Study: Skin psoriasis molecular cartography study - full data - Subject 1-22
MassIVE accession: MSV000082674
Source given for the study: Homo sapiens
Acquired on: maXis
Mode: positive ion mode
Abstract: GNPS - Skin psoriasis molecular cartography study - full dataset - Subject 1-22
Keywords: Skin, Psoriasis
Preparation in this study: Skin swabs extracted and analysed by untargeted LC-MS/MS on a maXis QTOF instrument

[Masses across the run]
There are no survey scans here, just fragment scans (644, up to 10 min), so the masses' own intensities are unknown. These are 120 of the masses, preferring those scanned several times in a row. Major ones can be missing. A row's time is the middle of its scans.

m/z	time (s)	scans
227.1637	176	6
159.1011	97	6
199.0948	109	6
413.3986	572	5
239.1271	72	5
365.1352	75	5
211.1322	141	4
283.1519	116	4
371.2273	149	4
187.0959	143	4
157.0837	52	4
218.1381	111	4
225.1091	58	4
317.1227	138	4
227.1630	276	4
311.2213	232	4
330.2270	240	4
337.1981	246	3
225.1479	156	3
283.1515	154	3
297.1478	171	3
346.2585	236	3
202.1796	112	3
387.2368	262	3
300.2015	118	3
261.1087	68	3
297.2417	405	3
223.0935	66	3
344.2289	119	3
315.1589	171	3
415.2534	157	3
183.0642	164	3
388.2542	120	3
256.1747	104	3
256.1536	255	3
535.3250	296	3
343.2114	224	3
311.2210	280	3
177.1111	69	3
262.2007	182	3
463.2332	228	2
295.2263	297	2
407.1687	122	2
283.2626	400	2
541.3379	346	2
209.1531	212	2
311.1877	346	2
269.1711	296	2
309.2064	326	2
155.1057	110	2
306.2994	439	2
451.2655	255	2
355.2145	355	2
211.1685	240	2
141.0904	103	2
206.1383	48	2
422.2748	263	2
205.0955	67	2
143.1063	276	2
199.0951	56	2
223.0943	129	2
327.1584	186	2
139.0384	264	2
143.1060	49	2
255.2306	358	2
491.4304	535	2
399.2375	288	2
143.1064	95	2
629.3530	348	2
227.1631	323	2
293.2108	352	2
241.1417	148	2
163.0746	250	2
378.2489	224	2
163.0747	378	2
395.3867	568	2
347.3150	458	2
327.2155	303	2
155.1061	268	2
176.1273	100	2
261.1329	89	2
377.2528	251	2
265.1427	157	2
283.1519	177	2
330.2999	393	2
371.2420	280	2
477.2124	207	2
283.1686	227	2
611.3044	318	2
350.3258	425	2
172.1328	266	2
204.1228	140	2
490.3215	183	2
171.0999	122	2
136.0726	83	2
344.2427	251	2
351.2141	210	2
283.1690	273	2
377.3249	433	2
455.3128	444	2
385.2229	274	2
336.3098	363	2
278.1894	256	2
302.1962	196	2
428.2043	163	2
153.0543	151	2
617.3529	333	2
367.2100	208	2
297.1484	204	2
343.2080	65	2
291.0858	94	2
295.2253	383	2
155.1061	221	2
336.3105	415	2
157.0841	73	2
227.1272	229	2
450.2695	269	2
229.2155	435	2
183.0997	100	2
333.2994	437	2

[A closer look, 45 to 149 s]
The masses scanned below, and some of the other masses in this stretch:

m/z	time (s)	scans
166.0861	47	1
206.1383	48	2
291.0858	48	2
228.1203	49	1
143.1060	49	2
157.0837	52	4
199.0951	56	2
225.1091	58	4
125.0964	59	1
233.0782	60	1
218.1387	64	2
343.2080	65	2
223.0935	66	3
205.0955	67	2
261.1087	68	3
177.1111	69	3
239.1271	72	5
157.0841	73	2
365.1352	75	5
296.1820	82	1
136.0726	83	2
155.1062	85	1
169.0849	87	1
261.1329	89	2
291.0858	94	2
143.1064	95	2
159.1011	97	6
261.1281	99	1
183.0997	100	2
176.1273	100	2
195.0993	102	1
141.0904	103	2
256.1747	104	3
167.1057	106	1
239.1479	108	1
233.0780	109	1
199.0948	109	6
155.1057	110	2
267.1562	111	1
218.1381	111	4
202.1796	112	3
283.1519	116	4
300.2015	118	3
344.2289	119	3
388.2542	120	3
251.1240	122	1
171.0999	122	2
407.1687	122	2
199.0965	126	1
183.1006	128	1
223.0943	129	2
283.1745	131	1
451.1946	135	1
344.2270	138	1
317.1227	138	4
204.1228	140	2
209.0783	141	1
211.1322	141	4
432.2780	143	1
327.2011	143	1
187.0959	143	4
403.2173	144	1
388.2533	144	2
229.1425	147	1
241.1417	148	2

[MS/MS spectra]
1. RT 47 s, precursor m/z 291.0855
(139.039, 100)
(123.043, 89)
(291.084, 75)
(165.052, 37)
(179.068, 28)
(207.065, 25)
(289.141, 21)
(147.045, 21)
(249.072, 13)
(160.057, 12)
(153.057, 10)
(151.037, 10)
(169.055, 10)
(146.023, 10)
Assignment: Fragments: 207.065 C11H11O4+, 139.039 C7H7O3+, 123.043 C7H7O2+. Ion formula C15H15O6+; adduct and structure open. Likely class: Flavonoids.
Structure candidates for C15H14O6 [M+H]+, most likely first: epicatechin, Oc1cc(O)c2c(c1)OC(c1ccc(O)c(O)c1)C(O)C2 (26%) | 2-(2,3-dihydroxyphenyl)-3,4-dihydro-2H-chromene-3,5,7-triol, Oc1cc(O)c2c(c1)OC(c1cccc(O)c1O)C(O)C2 (7%) | Oc1cc(C2Oc3cccc(O)c3CC2O)cc(O)c1O (3%) | something else (64%)

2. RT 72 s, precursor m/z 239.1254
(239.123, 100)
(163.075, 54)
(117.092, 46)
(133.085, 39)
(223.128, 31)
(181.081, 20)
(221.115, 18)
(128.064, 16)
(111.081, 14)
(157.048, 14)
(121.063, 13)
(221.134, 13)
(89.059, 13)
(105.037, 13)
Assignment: Ion formula probably C11H20NaO4+.

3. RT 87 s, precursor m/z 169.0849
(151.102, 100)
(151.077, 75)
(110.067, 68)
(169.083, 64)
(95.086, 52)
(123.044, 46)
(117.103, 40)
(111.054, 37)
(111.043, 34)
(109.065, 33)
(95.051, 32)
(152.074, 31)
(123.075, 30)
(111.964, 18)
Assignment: Ion formula probably C9H13O3+.

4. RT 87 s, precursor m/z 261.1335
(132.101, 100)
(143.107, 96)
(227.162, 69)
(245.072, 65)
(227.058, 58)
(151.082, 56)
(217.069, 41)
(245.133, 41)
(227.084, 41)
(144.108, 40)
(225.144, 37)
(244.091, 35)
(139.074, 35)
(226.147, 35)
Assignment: Low-mass fragments fit 143.107 C8H15O2+.

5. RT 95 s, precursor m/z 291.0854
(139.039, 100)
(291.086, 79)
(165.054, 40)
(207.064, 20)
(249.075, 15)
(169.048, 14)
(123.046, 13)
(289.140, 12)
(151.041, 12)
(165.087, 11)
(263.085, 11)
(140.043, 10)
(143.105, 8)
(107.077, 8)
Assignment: Peaks explained: 249.075 C13H13O5+, 207.064 C11H11O4+, 169.048 C8H9O4+, 165.054 C9H9O3+, 139.039 C7H7O3+. Ion formula C15H15O6+; adduct and structure open. Likely class: Flavonoids.
Structure candidates for C15H14O6 [M+H]+, most likely first: epicatechin, Oc1cc(O)c2c(c1)OC(c1ccc(O)c(O)c1)C(O)C2 (26%) | O=C1C=CC(C2Oc3cc(O)cc(O)c3CC2O)CC1=O (6%) | Oc1cc(O)c2c(c1)OC(c1cc(O)c(O)c(O)c1)CC2 (3%) | something else (65%)

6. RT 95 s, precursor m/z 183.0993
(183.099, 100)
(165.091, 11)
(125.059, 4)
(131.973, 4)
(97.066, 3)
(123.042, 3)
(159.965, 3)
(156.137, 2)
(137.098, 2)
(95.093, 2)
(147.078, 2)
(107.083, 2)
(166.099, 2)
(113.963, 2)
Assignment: Ion formula probably C6H11N6O+. A better scan would help confirm this.

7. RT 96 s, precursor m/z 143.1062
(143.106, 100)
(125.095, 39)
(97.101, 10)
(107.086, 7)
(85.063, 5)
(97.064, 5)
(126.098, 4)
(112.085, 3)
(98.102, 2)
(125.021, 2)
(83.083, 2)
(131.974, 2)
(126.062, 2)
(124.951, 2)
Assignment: C8H15O2+; most likely C8H14O2 as [M+H]+. No structure assigned. Likely class: Lactones. A better scan would help confirm this.
Structure candidates for C8H14O2 [M+H]+, most likely first: CCCC1CCCC(=O)O1 (34%) | gamma-Octanolactone, CCCCC1CCC(=O)O1 (11%) | something else (55%)

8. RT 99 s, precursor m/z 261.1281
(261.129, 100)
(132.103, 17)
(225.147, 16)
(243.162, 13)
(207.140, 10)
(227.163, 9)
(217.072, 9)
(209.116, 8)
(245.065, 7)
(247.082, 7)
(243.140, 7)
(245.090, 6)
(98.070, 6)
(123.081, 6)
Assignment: Low-mass fragments fit 123.081 C8H11O+.

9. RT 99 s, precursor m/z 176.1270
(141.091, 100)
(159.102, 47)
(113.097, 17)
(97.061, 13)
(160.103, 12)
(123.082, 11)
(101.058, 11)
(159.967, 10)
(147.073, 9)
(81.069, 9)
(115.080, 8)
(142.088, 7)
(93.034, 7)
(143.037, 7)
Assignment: C8H18NO3+; most likely C8H14O3 as [M+NH4]+. No structure assigned. A better scan would help confirm this.

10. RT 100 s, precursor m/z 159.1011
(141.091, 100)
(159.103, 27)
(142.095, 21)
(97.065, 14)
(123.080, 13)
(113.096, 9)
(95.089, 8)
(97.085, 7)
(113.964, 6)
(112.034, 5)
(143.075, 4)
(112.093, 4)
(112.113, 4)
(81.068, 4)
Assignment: Elutes with scan 9, and the two masses fit one molecule, C8H14O3, as [M+NH4]+ there and [M+H]+ here. That would make the ion C8H15O3+.

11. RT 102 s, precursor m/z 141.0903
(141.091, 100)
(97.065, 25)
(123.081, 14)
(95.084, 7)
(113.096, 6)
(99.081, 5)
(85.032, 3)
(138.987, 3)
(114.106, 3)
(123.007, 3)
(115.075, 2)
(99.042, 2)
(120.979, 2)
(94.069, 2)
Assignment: Elutes with scan 9, and together they fit one molecule, C8H14O3, as [M+NH4]+ there and [M+H-H2O]+ here. So this ion is probably C8H13O2+.
Structure candidates, most likely first: 3-(oxan-2-yl)propanoic acid, O=C(O)CCC1CCCCO1 as [M+H-H2O]+ (20%) | Dimedone, CC1(C)CC(=O)CC(=O)C1 as [M+H]+ (9%) | 5-(1-hydroxy-2-methylpropyl)oxolan-2-one, CC(C)C(O)C1CCC(=O)O1 as [M+H-H2O]+ (6%) | something else (65%)

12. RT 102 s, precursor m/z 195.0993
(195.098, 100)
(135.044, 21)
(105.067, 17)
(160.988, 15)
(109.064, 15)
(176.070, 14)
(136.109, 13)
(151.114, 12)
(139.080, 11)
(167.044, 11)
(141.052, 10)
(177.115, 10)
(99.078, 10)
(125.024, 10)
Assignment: Ion formula probably C9H16NaO3+. This ion alone may not settle the call.

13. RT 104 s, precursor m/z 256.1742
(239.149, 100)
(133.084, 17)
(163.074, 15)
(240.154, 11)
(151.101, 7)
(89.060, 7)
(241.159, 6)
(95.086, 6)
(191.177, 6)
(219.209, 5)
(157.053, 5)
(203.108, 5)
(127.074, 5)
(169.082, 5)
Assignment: Low-mass fragments fit 95.086 C7H11+.

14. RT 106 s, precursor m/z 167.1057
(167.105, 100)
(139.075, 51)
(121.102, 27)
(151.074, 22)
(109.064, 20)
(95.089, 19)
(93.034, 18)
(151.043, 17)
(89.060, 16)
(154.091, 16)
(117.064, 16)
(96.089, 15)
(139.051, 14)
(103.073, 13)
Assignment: C10H15O2+; most likely C10H14O2 as [M+H]+. No structure assigned.
Structure candidates for C10H14O2 [M+H]+, most likely first: Nepetalactone, CC1=COC(=O)C2C(C)CCC12 (13%) | 6-Oxocamphor, CC12C(=O)CC(CC1=O)C2(C)C (4%) | 2-acetyl-2-methyl-4-methylidenecyclohexan-1-one, C=C1CCC(=O)C(C)(C(C)=O)C1 (3%) | something else (80%)

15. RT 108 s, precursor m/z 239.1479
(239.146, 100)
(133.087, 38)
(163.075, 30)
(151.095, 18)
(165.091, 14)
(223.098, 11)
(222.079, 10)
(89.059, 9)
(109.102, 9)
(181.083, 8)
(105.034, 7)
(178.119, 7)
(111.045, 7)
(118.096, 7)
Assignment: Ion formula probably C10H23O6+. A better scan would help confirm this.

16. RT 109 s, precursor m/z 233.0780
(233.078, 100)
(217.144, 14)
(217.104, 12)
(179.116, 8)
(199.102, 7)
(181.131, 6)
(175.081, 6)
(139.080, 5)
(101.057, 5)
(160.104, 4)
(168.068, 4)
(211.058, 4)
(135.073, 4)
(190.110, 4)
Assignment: Ion formula probably C11H14NaO4+. This ion alone may not settle the call.

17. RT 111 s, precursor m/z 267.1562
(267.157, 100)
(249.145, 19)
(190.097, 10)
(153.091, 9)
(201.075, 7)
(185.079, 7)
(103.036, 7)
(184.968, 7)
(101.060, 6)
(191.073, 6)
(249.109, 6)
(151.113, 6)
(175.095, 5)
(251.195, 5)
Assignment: Ion formula probably C13H24NaO4+. The call may need more than this one scan.

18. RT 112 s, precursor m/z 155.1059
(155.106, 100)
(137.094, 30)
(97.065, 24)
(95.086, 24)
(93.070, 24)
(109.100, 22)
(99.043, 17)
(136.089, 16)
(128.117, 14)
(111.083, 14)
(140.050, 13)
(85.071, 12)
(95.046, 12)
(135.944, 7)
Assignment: C9H15O2+; most likely C9H14O2 as [M+H]+. No structure assigned.
Structure candidates for C9H14O2 [M+H]+, most likely first: 5-pentyl-3H-furan-2-one, CCCCCC1=CCC(=O)O1 (34%) | 2-nonen-4-olide, CCCCCC1C=CC(=O)O1 (3%) | something else (63%)

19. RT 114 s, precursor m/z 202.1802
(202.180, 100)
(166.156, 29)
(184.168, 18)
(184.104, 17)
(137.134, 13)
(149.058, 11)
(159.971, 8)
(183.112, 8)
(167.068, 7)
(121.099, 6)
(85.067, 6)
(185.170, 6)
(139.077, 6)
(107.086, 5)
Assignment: Ion formula C11H24NO2+; adduct and structure open.

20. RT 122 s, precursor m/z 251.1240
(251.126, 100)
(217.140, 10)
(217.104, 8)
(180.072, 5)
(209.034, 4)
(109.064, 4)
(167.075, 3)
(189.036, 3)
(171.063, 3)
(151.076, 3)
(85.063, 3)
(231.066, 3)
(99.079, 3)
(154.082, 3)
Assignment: Ion formula probably C12H20NaO4+. A better scan would help confirm this.

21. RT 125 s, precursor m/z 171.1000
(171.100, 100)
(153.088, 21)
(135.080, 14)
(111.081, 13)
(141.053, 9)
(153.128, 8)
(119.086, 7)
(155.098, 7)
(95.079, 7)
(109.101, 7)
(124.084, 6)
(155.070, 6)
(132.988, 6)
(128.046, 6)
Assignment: Ion formula probably C9H15O3+. A better scan would help confirm this.

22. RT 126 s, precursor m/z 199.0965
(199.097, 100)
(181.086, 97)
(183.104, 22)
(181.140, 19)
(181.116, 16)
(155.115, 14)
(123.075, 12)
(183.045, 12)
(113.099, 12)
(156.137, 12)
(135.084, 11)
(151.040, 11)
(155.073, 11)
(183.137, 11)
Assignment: Ion formula C10H15O4+; adduct and structure open.

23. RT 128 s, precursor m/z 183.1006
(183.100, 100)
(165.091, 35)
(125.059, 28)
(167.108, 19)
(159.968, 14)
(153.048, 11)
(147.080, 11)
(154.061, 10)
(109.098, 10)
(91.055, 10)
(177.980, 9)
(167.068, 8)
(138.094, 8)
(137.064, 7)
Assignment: Ion formula C10H15O3+; adduct and structure open.

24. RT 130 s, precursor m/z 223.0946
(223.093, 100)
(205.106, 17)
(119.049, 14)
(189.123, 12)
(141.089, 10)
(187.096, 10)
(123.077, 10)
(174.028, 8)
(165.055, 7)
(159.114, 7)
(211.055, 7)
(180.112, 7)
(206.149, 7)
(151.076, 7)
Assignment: Ion formula probably C10H16NaO4+. A better scan would help confirm this.

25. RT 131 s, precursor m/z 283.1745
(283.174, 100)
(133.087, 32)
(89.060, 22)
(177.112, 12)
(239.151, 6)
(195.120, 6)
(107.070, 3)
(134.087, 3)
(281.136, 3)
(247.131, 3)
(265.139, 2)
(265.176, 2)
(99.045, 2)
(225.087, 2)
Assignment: Ion formula C12H27O7+; adduct and structure open. A better scan would help confirm this.

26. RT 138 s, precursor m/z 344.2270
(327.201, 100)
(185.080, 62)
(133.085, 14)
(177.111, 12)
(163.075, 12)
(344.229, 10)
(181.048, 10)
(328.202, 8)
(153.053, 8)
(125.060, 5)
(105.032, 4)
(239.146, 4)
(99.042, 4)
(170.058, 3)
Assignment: [M+NH4]+ of C14H30O8, probably heptaethylene glycol, OCCOCCOCCOCCOCCOCCOCCO. Likely class: Organooxygen compounds.
Structure candidates for C14H30O8 [M+NH4]+, most likely first: heptaethylene glycol, OCCOCCOCCOCCOCCOCCOCCO (86%) | something else (14%)

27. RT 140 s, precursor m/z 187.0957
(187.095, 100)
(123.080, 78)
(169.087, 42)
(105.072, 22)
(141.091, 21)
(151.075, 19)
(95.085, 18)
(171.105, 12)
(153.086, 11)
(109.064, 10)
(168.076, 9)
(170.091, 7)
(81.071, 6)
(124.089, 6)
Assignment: C9H15O4+; most likely C9H14O4 as [M+H]+. No structure assigned.

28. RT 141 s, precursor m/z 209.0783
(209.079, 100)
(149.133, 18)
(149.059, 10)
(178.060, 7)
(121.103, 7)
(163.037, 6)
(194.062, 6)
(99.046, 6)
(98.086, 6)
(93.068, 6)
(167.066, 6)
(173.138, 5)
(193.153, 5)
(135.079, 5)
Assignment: Elutes with scan 27, and together they fit one molecule, C9H14O4, as [M+H]+ there and [M+Na]+ here. Going by this scan only: Mass differences fit C2H2O to 167.066, C2H6O to 163.037, C2H2O3 to 135.079.

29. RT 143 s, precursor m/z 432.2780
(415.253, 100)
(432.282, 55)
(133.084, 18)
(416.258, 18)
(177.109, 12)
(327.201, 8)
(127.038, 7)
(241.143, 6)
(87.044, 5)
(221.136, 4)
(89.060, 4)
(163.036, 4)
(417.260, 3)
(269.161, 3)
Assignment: [M+NH4]+ of C18H38O10; best candidate, uncertain: Nonaethylene glycol, OCCOCCOCCOCCOCCOCCOCCOCCOCCO.
Structure candidates for C18H38O10 [M+NH4]+, most likely first: Nonaethylene glycol, OCCOCCOCCOCCOCCOCCOCCOCCOCCO (62%) | something else (38%)

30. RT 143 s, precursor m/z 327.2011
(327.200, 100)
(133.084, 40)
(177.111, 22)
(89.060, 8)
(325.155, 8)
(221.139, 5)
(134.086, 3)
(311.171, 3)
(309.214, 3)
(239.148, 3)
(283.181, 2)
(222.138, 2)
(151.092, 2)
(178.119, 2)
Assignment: [M+H]+ of C14H30O8, probably heptaethylene glycol, OCCOCCOCCOCCOCCOCCOCCO. Likely class: Organooxygen compounds.
Structure candidates for C14H30O8 [M+H]+, most likely first: heptaethylene glycol, OCCOCCOCCOCCOCCOCCOCCO (89%) | something else (11%)

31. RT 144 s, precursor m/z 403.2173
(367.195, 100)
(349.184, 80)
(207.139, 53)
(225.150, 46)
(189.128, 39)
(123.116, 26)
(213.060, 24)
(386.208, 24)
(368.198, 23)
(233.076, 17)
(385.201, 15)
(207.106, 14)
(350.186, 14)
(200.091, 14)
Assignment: Mass differences fit 2 H2O to 367.195, 3 H2O to 349.184. Low-mass fragments fit 123.116 C9H15+.

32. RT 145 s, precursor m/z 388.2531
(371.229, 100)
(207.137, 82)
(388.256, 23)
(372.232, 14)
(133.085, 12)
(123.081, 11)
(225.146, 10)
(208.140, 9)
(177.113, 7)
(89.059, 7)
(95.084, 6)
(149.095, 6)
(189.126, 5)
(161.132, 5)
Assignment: [M+NH4]+ of C16H34O9, probably Octaethylene glycol, OCCOCCOCCOCCOCCOCCOCCOCCO. Likely class: Organooxygen compounds.
Structure candidates for C16H34O9 [M+NH4]+, most likely first: Octaethylene glycol, OCCOCCOCCOCCOCCOCCOCCOCCO (82%) | something else (18%)

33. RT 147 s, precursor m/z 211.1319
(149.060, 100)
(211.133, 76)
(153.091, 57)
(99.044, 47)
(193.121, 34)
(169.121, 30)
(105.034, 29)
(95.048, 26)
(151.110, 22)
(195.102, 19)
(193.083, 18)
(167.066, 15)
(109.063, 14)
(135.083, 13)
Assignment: Peaks explained: 193.121 C12H17O2+, 153.091 C9H13O2+, 149.060 C9H9O2+, 99.044 C5H7O2+. C12H19O3+; most likely C12H18O3 as [M+H]+. No structure assigned.
Structure candidates for C12H18O3 [M+H]+, most likely first: CC(=O)C=CC1C2(C)CC(O)CC1(C)O2 (10%) | something else (90%)

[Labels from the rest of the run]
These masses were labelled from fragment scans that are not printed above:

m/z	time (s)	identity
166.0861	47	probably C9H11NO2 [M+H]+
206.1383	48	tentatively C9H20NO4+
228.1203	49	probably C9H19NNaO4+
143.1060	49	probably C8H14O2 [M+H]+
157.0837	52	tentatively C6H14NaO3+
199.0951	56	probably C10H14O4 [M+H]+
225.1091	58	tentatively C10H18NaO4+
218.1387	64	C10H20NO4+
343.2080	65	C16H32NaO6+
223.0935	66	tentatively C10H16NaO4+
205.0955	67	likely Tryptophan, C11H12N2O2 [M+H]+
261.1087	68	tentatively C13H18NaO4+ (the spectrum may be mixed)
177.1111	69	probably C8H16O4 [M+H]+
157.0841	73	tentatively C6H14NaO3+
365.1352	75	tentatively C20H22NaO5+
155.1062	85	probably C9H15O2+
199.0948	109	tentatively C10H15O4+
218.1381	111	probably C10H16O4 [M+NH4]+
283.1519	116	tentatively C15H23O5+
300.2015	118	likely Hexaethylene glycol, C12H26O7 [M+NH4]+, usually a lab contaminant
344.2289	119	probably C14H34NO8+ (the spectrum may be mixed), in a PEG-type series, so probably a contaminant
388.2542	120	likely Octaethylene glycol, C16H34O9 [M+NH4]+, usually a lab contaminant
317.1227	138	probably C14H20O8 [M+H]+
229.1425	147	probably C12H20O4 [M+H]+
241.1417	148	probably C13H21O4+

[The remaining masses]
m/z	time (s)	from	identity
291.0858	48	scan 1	C15H15O6+
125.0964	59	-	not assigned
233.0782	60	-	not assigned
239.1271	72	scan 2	tentatively C11H20NaO4+
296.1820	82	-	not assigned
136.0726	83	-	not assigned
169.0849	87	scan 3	tentatively C9H13O3+
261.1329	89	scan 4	not assigned
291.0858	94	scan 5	C15H15O6+
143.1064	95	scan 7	probably C8H14O2 [M+H]+
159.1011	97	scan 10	probably C8H14O3 [M+H]+
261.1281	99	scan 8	not assigned
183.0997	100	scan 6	tentatively C6H11N6O+
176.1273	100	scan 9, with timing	probably [M+NH4]+ of the molecule that gives 159.1011 (C8H14O3)
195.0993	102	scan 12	tentatively C9H16NaO3+
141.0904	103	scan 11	probably C8H13O2+
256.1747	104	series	probably an ethoxylated polymer, one of a series 44.026 Da apart in neutral mass
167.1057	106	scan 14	probably C10H14O2 [M+H]+
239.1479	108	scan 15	tentatively C10H23O6+
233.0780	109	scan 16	tentatively C11H14NaO4+
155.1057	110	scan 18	probably C9H14O2 [M+H]+
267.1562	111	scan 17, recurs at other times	tentatively C13H24NaO4+ (perhaps background, or a peak's tail)
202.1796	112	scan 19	probably C11H24NO2+
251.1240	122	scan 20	tentatively C12H20NaO4+
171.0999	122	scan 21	tentatively C9H15O3+
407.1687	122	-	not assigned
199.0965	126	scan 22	probably C10H15O4+
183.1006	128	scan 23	probably C10H15O3+
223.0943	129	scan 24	tentatively C10H16NaO4+
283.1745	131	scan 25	probably C12H27O7+, in a PEG-type series, so probably a contaminant
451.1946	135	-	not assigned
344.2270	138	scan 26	likely heptaethylene glycol, C14H30O8 [M+NH4]+, usually a lab contaminant
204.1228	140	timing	probably [M+NH4]+ of the molecule that gives 187.0959 (C9H14O4)
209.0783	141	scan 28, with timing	probably [M+Na]+ of the molecule that gives 187.0959 (C9H14O4)
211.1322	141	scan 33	probably C12H18O3 [M+H]+
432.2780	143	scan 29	tentatively Nonaethylene glycol, C18H38O10 [M+NH4]+, usually a lab contaminant
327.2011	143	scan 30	likely heptaethylene glycol, C14H30O8 [M+H]+, usually a lab contaminant
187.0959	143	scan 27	probably C9H14O4 [M+H]+
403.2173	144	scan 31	not assigned
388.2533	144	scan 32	likely Octaethylene glycol, C16H34O9 [M+NH4]+, usually a lab contaminant

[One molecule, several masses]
- At 97 s, 2 masses probably come from one molecule, C8H14O3: 159.1011 [M+H]+ and 176.1273 [M+NH4]+.
- At 143 s, 3 masses probably come from one molecule, C9H14O4: 187.0959 [M+H]+, 209.0783 [M+Na]+ and 204.1228 [M+NH4]+.